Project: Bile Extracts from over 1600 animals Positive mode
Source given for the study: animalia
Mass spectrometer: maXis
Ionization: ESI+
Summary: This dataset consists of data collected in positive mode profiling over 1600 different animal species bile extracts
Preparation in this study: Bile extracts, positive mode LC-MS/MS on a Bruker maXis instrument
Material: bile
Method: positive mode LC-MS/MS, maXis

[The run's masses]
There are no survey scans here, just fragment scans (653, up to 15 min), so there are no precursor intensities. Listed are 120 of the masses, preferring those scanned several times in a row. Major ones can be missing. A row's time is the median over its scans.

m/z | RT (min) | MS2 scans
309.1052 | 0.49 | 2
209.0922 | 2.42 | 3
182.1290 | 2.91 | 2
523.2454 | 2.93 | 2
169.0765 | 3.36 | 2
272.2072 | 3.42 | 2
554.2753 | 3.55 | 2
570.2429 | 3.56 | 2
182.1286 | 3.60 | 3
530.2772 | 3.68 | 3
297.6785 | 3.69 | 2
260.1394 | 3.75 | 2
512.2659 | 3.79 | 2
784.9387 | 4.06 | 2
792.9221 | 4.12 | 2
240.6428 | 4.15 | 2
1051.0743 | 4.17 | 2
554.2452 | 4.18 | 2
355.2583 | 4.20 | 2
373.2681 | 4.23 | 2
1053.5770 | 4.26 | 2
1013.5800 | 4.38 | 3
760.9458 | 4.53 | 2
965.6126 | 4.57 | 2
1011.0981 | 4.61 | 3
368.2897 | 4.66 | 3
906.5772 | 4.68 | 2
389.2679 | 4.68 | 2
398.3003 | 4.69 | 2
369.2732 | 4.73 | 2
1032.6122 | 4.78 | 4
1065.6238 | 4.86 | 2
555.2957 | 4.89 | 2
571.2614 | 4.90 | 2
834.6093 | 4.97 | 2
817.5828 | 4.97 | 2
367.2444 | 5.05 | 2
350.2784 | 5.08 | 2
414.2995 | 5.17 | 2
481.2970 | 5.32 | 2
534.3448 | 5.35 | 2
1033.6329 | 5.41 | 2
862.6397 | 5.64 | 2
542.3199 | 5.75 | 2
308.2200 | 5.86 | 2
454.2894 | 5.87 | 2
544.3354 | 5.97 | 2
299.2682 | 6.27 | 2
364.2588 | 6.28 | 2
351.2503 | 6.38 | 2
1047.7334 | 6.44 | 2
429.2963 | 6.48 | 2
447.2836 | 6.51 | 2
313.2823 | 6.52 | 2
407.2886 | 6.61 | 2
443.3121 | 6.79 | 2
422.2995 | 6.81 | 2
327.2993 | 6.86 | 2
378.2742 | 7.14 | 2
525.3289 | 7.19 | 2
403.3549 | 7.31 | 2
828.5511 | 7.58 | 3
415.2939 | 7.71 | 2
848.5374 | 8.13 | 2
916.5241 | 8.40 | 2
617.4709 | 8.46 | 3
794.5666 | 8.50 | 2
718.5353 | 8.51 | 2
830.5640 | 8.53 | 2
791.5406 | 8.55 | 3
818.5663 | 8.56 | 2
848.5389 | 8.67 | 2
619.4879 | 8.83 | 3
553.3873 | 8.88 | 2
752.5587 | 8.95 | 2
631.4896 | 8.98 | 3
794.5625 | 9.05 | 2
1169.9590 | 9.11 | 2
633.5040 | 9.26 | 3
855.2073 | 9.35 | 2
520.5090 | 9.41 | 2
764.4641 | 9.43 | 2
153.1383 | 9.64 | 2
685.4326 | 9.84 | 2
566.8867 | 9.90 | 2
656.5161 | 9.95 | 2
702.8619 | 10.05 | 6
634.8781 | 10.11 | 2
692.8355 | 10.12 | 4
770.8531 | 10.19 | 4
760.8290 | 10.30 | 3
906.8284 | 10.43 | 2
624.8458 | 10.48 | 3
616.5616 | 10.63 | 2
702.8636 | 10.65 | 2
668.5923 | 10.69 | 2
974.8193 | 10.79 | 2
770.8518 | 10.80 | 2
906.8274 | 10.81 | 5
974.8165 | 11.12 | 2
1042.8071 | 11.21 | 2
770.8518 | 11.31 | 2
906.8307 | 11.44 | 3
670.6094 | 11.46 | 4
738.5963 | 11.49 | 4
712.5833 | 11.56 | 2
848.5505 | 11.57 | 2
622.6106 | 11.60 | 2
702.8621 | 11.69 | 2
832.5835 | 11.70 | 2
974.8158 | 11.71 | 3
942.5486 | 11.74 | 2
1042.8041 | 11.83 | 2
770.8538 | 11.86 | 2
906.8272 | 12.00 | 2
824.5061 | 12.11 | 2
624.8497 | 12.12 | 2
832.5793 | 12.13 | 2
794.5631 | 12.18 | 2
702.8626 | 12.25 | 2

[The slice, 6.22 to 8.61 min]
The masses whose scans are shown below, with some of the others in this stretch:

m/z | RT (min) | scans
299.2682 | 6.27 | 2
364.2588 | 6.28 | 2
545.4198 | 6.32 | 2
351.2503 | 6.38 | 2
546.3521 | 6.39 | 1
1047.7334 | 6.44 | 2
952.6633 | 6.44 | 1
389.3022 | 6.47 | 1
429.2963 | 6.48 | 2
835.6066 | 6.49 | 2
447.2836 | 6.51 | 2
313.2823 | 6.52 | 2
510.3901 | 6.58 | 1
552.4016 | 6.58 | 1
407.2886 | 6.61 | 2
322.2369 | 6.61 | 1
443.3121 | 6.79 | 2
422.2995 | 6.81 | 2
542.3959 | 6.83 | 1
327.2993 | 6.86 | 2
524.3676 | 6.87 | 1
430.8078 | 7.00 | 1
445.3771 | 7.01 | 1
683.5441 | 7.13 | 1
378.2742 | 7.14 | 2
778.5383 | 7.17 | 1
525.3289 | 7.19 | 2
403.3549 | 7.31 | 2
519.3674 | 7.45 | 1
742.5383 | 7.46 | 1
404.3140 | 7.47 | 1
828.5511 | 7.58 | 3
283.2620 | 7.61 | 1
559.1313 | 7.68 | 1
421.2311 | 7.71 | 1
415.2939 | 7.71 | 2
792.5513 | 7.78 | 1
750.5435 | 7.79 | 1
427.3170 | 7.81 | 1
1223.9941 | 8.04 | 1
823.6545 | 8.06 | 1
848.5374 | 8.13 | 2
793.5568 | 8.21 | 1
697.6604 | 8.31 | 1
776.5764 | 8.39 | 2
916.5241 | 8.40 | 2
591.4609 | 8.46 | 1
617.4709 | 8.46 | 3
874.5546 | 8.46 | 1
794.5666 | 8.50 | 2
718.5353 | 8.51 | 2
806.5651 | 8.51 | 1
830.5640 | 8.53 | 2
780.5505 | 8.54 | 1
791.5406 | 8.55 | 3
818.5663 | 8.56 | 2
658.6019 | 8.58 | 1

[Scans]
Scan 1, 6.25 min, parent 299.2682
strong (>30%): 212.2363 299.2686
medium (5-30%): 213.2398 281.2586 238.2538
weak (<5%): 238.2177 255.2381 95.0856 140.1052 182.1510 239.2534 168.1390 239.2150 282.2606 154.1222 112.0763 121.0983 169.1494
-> Ion C17H35N2O2+, likely [M+H]+ of C17H34N2O2; structure open.
Annotated peaks: 299.2686 = precursor; 281.2586 = C17H33N2O+ (loss of H2O); 238.2538 = C16H32N+ (loss of CH3NO2); 238.2177 = C15H28NO+ (loss of C2H7NO); 212.2363 = C14H30N+ (loss of C3H5NO2)

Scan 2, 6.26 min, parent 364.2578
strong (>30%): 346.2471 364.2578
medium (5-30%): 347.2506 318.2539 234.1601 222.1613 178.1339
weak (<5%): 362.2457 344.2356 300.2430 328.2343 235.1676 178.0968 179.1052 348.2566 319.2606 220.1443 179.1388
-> Formula only (level 4): C20H33N3O3, [M+H]+.
Annotated peaks: 364.2578 = precursor; 346.2471 = C20H32N3O2+ (loss of H2O); 328.2343 = C20H30N3O+ (loss of 2 H2O); 318.2539 = C19H32N3O+ (loss of CH2O2); 300.2430 = C19H30N3+ (loss of CH2O2 + H2O); 235.1676 = C15H23O2+ (loss of C5H11N3O); 234.1601 = C13H20N3O+ (loss of C7H14O2); 178.1339 = C10H16N3+ (loss of C10H18O3)

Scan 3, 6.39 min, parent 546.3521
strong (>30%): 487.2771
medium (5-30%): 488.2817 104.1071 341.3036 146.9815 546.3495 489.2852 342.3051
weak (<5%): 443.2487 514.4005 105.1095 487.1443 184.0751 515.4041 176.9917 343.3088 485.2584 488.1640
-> [M+Na]+ of LPC 18:0, C26H54NO7P; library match, given at the level the spectrum supports. Branching and the place of the chain on the backbone are not determined. (lysophosphatidylcholine).
Annotated peaks: 546.3495 = precursor; 487.2771 = C23H45NaO7P+ (loss of C3H9N); 443.2487 = C21H41NaO6P+ (loss of C5H13NO); 341.3036 = C21H41O3+; 176.9917 = C3H7NaO5P+; 146.9815 = C2H5NaO4P+; 104.1071 = C5H14NO+

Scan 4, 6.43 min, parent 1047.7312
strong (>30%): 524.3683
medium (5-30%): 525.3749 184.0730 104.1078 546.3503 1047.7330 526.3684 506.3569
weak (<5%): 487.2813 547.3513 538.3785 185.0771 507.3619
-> Appears at about the same time as scan 3, and the two masses fit one molecule, C26H54NO7P, as [M+Na]+ there and [2M+H]+ here. The ion is then C52H109N2O14P2+.

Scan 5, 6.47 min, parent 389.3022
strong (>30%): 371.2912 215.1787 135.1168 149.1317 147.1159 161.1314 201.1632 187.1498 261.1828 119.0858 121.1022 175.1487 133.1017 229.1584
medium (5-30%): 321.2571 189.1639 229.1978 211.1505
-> Composition C25H41O3+; not identified further. Class: Steroids and steroid derivatives.
Candidates for C25H42O4 [M+H-H2O]+, with the chance of each: 0.23 Methyl Deoxycholate, COC(=O)CCC(C)C1CCC2C3CCC4CC(O)CCC4(C)C3CC(O)C12C; 0.03 COC1CCC2(C)C(CCC3C2CC(O)C2(C)C(C(C)CCC(=O)O)CCC32)C1; 0.74 none of these
Annotated peaks: 371.2912 = C25H39O2+ (loss of H2O); 321.2571 = C24H33+; 261.1828 = C17H25O2+ (loss of C8H16O); 229.1584 = C16H21O+ (loss of C9H20O2); 215.1787 = C16H23+ (loss of C9H18O3); 201.1632 = C15H21+ (loss of C10H20O3); 189.1639 = C14H21+; 187.1498 = C14H19+; 175.1487 = C13H19+; 161.1314 = C12H17+; 149.1317 = C11H17+; 147.1159 = C11H15+; 135.1168 = C10H15+; 133.1017 = C10H13+; 121.1022 = C9H13+; 119.0858 = C9H11+

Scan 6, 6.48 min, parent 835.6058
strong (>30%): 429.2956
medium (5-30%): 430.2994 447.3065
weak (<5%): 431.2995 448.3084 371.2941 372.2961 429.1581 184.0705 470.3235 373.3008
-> Ion formula probably C50H84NaO8+. Class: Steroids and steroid derivatives.

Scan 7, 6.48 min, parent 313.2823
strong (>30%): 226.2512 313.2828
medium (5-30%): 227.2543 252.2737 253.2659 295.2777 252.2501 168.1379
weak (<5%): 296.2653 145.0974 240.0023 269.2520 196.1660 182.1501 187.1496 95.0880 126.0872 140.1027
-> Ranked ion formulas (unconfirmed): C18H37N2O2+, score 0.16. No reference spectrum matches.

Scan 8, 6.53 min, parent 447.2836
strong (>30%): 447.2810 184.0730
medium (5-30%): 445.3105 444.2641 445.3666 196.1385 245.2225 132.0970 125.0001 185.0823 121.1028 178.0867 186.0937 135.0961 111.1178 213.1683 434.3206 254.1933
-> Fragments with one fitting formula: 121.1028 C9H13+, 111.1178 C8H15+. No formula scored well. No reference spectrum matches.

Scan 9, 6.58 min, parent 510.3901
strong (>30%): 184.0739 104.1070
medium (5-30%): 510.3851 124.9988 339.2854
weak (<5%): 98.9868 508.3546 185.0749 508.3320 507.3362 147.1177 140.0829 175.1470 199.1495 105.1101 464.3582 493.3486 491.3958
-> Probably LPC O-18:0, C26H56NO6P, as [M+H]+.
Annotated peaks: 124.9988 = C2H6O4P+; 104.1070 = C5H14NO+

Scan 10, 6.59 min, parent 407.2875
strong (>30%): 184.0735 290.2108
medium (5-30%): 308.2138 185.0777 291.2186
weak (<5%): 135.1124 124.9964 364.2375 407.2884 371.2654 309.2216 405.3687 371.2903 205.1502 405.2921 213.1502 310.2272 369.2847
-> Ranked ion formulas (unconfirmed): C23H39N2O4+, score 0.09. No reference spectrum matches.

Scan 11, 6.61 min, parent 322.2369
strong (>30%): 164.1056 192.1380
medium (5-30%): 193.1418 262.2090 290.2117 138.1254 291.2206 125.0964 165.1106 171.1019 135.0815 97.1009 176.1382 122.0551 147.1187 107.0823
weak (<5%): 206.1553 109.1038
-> Composition C19H32NO3+; not identified further.
Annotated peaks: 290.2117 = C18H28NO2+ (loss of CH4O); 206.1553 = C13H20NO+ (loss of C6H12O2); 192.1380 = C12H18NO+ (loss of C7H14O2); 171.1019 = C9H15O3+ (loss of C10H17N); 164.1056 = C10H14NO+ (loss of C9H18O2); 135.0815 = C9H11O+ (loss of C10H21NO2); 125.0964 = C8H13O+ (loss of C11H19NO2); 97.1009 = C7H13+

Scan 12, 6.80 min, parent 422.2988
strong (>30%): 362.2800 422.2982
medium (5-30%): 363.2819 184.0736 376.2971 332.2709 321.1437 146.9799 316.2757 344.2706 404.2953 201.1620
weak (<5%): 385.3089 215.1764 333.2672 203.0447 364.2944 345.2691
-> Neutral losses: CH2O2 to 376.2971, C2H4O2 to 362.2800. No formula scored well. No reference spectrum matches.

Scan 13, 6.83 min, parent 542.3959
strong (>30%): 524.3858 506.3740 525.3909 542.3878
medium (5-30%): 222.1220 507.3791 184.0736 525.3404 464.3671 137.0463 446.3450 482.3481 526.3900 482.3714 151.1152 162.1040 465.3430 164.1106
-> Neutral losses: H2O to 524.3858, 2 H2O to 506.3740. Ranked ion formulas (unconfirmed): C32H52N3O4+, score 0.51. Top candidate: [M+H]+ of C32H51N3O4. If C32H52N3O4+: assigned product ions: 524.3858 C32H50N3O3+, 506.3740 C32H48N3O2+, 482.3714 C30H48N3O2+, 465.3430 C30H45N2O2+, 464.3671 C30H46N3O+, 446.3450 C31H44NO+, 222.1220 C11H16N3O2+. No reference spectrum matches.

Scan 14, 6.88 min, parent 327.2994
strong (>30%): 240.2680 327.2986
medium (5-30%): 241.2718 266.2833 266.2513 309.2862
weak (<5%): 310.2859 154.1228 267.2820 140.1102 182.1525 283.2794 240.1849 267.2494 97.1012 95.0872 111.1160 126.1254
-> Composition C19H39N2O2+; not identified further.
Annotated peaks: 327.2986 = precursor; 309.2862 = C19H37N2O+ (loss of H2O); 266.2833 = C18H36N+ (loss of CH3NO2); 240.2680 = C16H34N+ (loss of C3H5NO2)

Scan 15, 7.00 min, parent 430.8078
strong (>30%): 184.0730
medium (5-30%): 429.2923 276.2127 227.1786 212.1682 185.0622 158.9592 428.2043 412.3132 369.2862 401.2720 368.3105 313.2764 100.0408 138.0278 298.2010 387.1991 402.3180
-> Fragments with one fitting formula: 138.0278 C5H4N3O2+, 100.0408 C4H6NO2+. No formula scored well. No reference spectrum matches.

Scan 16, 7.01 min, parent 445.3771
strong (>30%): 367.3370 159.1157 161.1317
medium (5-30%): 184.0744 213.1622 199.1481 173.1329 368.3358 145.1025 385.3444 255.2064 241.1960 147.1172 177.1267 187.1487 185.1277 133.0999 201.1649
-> Ranked ion formulas (unconfirmed): C28H49N2O2+, score 0.53. Top candidate: [M+H]+ of C28H48N2O2. If C28H49N2O2+: fragments: 385.3444 C27H45O+, 367.3370 C27H43+, 255.2064 C14H27N2O2+, 241.1960 C18H25+, 213.1622 C16H21+, 201.1649 C15H21+, 199.1481 C15H19+, 187.1487 C14H19+, 185.1277 C9H17N2O2+, 177.1267 C12H17O+, 173.1329 C13H17+, 161.1317 C12H17+, 159.1157 C12H15+, 147.1172 C11H15+, 145.1025 C11H13+, 133.0999 C10H13+. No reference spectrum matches.

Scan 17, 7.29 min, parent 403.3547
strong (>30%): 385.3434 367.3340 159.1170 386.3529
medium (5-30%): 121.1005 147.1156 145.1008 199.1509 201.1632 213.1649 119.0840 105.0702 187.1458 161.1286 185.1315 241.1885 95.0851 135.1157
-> Ion C27H47O2+, likely [M+H]+ of C27H46O2; structure open. Class: Steroids and steroid derivatives.
Candidates for C27H46O2 [M+H]+, with the chance of each: 0.14 CC(C)CCCC(C)C1CCC2C3CC4OC45CC(O)CCC5(C)C3CCC12C; 0.11 4beta-hydroxy-cholesterol (LMST01010014), CC(C)CCCC(C)C1CCC2C3CC=C4C(O)C(O)CCC4(C)C3CCC12C; 0.08 CC(C)CCCC(C)C1CCC2C3CC(O)C4(C)CC(O)CCC4=C3CCC12C; 0.06 5Alpha-Cholestan-3Beta-Ol-6-One, CC(C)CCCC(C)C1CCC2C3CC(=O)C4CC(O)CCC4(C)C3CCC12C; 0.05 CC(C)CCCC(C)C1CCC2C3CC=C4CC(O)CCC4(C)C3C(O)CC12C; 0.56 none of these
Annotated peaks: 385.3434 = C27H45O+ (loss of H2O); 367.3340 = C27H43+ (loss of 2 H2O); 213.1649 = C16H21+; 201.1632 = C15H21+; 187.1458 = C14H19+; 185.1315 = C14H17+; 159.1170 = C12H15+; 147.1156 = C11H15+; 145.1008 = C11H13+; 135.1157 = C10H15+; 121.1005 = C9H13+; 119.0840 = C9H11+; 105.0702 = C8H9+; 95.0851 = C7H11+

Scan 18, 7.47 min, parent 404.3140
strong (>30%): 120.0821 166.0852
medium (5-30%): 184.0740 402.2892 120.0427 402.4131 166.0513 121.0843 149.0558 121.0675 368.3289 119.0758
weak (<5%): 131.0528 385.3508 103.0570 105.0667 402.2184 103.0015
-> [M+H]+ of C25H41NO3; probably Phe-C16:0, CCCCCCCCCCCCCCCC(=O)NC(Cc1ccccc1)C(=O)O or a near isomer. Class: Carboxylic acids and derivatives.
Annotated peaks: 166.0852 = C9H12NO2+; 166.0513 = C8H8NO3+; 120.0821 = C8H10N+; 120.0427 = C7H6NO+

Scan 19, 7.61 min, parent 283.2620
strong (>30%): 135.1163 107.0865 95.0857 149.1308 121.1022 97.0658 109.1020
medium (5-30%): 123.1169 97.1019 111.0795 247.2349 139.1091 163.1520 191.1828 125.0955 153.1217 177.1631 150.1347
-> Ion C18H35O2+, likely [M+H]+ of C18H34O2; structure open.
Annotated peaks: 149.1308 = C11H17+; 135.1163 = C10H15+; 125.0955 = C8H13O+ (loss of C10H22O); 123.1169 = C9H15+ (loss of C9H20O2); 121.1022 = C9H13+; 111.0795 = C7H11O+ (loss of C11H24O); 109.1020 = C8H13+ (loss of C10H22O2); 107.0865 = C8H11+; 97.1019 = C7H13+ (loss of C11H22O2); 97.0658 = C6H9O+ (loss of C12H26O); 95.0857 = C7H11+ (loss of C11H24O2)

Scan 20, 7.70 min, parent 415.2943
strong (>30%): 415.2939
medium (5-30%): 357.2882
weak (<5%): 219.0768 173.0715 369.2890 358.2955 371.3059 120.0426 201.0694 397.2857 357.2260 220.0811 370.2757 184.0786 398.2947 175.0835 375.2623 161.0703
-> Neutral losses: H2O to 397.2857, CO2 to 371.3059, CH3NO to 370.2757, CH2O2 to 369.2890. Ranked ion formulas (unconfirmed): C25H39N2O3+, score 0.89. Top candidate: [M+H]+ of C25H38N2O3. If C25H39N2O3+: fragment formulas: 397.2857 C25H37N2O2+, 375.2623 C22H35N2O3+, 371.3059 C24H39N2O+, 370.2757 C24H36NO2+, 369.2890 C24H37N2O+, 357.2882 C23H37N2O+, 219.0768 C11H11N2O3+, 201.0694 C16H9+, 173.0715 C10H9N2O+, 161.0703 C9H9N2O+, 120.0426 C7H6NO+. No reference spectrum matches.

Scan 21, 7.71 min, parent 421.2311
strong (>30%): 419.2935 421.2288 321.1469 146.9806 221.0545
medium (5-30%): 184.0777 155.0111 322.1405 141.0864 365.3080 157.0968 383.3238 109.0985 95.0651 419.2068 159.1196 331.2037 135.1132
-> Ion formula probably C18H39NaO7P+.

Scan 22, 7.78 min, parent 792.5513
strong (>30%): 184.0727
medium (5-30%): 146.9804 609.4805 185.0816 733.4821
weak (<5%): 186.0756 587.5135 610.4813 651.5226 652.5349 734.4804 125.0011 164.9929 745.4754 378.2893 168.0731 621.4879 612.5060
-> Probably PE 40:6, C45H78NO8P, as [M+H]+. A better scan would help confirm this.
Annotated peaks: 733.4821 = C42H70O8P+ (loss of C3H9N); 185.0816 = C9H13O4+

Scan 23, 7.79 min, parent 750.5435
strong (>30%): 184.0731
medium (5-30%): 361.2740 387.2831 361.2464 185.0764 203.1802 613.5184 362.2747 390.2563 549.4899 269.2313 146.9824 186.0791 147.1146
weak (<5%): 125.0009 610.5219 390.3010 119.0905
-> Ion formula probably C43H77NO7P+. Class: Glycerophospholipids. A better scan would help confirm this.
Annotated peaks: 613.5184 = C40H69O4+ (loss of C3H8NO3P); 549.4899 = C35H65O4+; 390.3010 = C24H40NO3+; 361.2740 = C23H37O3+; 203.1802 = C15H23+; 146.9824 = C4H4O4P+; 125.0009 = C2H6O4P+

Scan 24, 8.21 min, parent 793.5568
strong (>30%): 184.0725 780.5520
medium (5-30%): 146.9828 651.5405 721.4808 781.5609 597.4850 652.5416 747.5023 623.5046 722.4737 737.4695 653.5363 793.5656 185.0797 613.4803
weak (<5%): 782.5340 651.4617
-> Ion formula probably C45H79NO8P+. The selected precursor is its M+1 isotope peak.

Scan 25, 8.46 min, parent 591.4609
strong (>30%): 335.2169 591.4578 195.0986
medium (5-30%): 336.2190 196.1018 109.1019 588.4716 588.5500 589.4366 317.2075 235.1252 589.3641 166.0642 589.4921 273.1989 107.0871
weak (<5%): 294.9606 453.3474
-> Ion formula probably C34H64NaO6+.
Annotated peaks: 591.4578 = precursor; 335.2169 = C18H32NaO4+; 195.0986 = C9H16NaO3+; 109.1019 = C8H13+; 107.0871 = C8H11+

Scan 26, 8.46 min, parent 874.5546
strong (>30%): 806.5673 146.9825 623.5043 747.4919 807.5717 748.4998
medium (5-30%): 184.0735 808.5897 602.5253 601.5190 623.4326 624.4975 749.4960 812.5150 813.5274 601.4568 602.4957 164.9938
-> Ion formula probably C47H82NNaO10P+. Another ion of the same compound would help confirm this.

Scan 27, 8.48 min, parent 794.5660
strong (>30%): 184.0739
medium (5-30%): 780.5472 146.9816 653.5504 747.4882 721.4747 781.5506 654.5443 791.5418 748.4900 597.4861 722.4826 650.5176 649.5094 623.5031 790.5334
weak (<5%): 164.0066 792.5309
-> Ion formula probably C45H81NO8P+. Class: Glycerophospholipids.
Annotated peaks: 780.5472 = C44H79NO8P+ (loss of CH2); 722.4826 = C40H69NO8P+ (loss of C5H12); 721.4747 = C41H70O8P+ (loss of C4H11N); 653.5504 = C43H73O4+ (loss of C2H8NO4P)

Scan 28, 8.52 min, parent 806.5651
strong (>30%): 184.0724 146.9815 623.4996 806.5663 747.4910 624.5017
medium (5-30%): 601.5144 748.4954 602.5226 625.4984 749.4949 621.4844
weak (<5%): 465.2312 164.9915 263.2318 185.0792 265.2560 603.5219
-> Ion formula probably C44H82NNaO8P+. Class: Glycerophospholipids.
Annotated peaks: 806.5663 = precursor; 747.4910 = C41H73NaO8P+ (loss of C3H9N); 146.9815 = C2H5NaO4P+

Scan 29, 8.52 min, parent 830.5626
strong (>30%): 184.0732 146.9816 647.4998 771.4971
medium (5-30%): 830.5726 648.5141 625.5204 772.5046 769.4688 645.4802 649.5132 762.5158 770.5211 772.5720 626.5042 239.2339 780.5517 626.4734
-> Ion formula probably C46H82NNaO8P+. Class: Glycerophospholipids.
Annotated peaks: 830.5726 = precursor; 771.4971 = C43H73NaO8P+ (loss of C3H9N); 239.2339 = C16H31O+; 146.9816 = C2H5NaO4P+

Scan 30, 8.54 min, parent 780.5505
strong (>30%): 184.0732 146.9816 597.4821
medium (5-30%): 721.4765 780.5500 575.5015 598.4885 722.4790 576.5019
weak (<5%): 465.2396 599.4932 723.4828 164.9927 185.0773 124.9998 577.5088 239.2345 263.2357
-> Ion formula probably C42H80NNaO8P+. Class: Glycerophospholipids.
Annotated peaks: 780.5500 = precursor; 721.4765 = C39H71NaO8P+ (loss of C3H9N); 146.9816 = C2H5NaO4P+

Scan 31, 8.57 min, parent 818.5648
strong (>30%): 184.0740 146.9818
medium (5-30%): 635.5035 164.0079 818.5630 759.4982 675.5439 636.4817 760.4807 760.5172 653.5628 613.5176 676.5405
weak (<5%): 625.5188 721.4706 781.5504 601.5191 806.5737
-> Ion formula probably C47H81NO8P+.
Annotated peaks: 818.5630 = precursor; 759.4982 = C44H72O8P+ (loss of C3H9N); 676.5405 = C41H75NO4P+ (loss of C6H6O4); 675.5439 = C42H76O4P+ (loss of C5H5NO4); 613.5176 = C40H69O4+; 601.5191 = C39H69O4+

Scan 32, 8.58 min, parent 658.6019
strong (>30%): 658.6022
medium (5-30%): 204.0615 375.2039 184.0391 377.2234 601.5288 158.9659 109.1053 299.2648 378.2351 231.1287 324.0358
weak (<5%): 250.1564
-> Ion formula probably C41H81NNaO3+. Another ion of the same compound would help confirm this.

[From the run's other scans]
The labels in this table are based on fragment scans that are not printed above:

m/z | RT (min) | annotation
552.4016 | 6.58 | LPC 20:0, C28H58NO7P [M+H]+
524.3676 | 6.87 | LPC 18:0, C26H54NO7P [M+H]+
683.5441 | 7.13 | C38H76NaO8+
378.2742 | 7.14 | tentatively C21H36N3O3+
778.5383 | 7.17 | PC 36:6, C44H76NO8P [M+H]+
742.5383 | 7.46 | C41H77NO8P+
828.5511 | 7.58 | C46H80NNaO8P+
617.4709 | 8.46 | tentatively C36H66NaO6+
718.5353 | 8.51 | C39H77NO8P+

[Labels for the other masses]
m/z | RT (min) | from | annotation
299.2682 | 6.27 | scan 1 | probably C17H34N2O2 [M+H]+
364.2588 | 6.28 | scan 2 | probably C20H33N3O3 [M+H]+
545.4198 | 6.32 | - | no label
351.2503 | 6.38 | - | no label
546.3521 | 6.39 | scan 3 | putatively LPC 18:0, C26H54NO7P [M+Na]+
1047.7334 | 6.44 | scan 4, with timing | probably [2M+H]+ of the molecule that gives 546.3521 (putatively LPC 18:0)
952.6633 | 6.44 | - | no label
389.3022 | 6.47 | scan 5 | C25H41O3+
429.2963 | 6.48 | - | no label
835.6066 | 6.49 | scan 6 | tentatively C50H84NaO8+
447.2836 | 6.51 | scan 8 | no label
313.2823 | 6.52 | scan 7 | no label
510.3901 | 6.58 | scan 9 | likely LPC O-18:0, C26H56NO6P [M+H]+
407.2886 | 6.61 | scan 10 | no label
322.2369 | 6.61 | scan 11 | C19H32NO3+
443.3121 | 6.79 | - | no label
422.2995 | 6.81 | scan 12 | no label
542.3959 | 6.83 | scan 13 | no label
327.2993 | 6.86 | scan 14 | C19H39N2O2+
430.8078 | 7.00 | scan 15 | no label
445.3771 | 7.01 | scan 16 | no label
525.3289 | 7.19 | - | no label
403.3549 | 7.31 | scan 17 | probably C27H46O2 [M+H]+
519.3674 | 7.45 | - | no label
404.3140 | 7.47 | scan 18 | likely Phe-C16:0 or an isomer, C25H41NO3 [M+H]+
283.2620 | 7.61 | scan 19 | probably C18H34O2 [M+H]+
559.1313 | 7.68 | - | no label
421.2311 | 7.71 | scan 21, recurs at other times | tentatively C18H39NaO7P+ (perhaps background, or a peak's tail)
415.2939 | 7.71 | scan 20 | no label
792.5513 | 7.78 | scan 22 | likely PE 40:6, C45H78NO8P [M+H]+
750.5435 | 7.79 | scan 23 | tentatively C43H77NO7P+
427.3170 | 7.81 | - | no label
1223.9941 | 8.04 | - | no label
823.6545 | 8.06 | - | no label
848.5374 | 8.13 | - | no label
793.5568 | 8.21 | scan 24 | perhaps an isotope peak of C45H79NO8P+
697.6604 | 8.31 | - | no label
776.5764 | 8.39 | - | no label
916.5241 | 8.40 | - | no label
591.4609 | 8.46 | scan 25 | tentatively C34H64NaO6+
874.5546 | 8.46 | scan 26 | tentatively C47H82NNaO10P+
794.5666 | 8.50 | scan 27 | tentatively C45H81NO8P+
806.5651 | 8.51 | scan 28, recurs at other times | tentatively C44H82NNaO8P+ (perhaps background, or a peak's tail)
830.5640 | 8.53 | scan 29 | tentatively C46H82NNaO8P+
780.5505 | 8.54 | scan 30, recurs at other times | tentatively C42H80NNaO8P+ (perhaps background, or a peak's tail)
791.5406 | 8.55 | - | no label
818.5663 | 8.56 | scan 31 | tentatively C47H81NO8P+
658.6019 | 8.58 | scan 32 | tentatively C41H81NNaO3+

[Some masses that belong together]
- At 6.39 min, 2 masses probably come from one molecule, putatively LPC 18:0 (C26H54NO7P): 546.3521 [M+Na]+ and 1047.7334 [2M+H]+.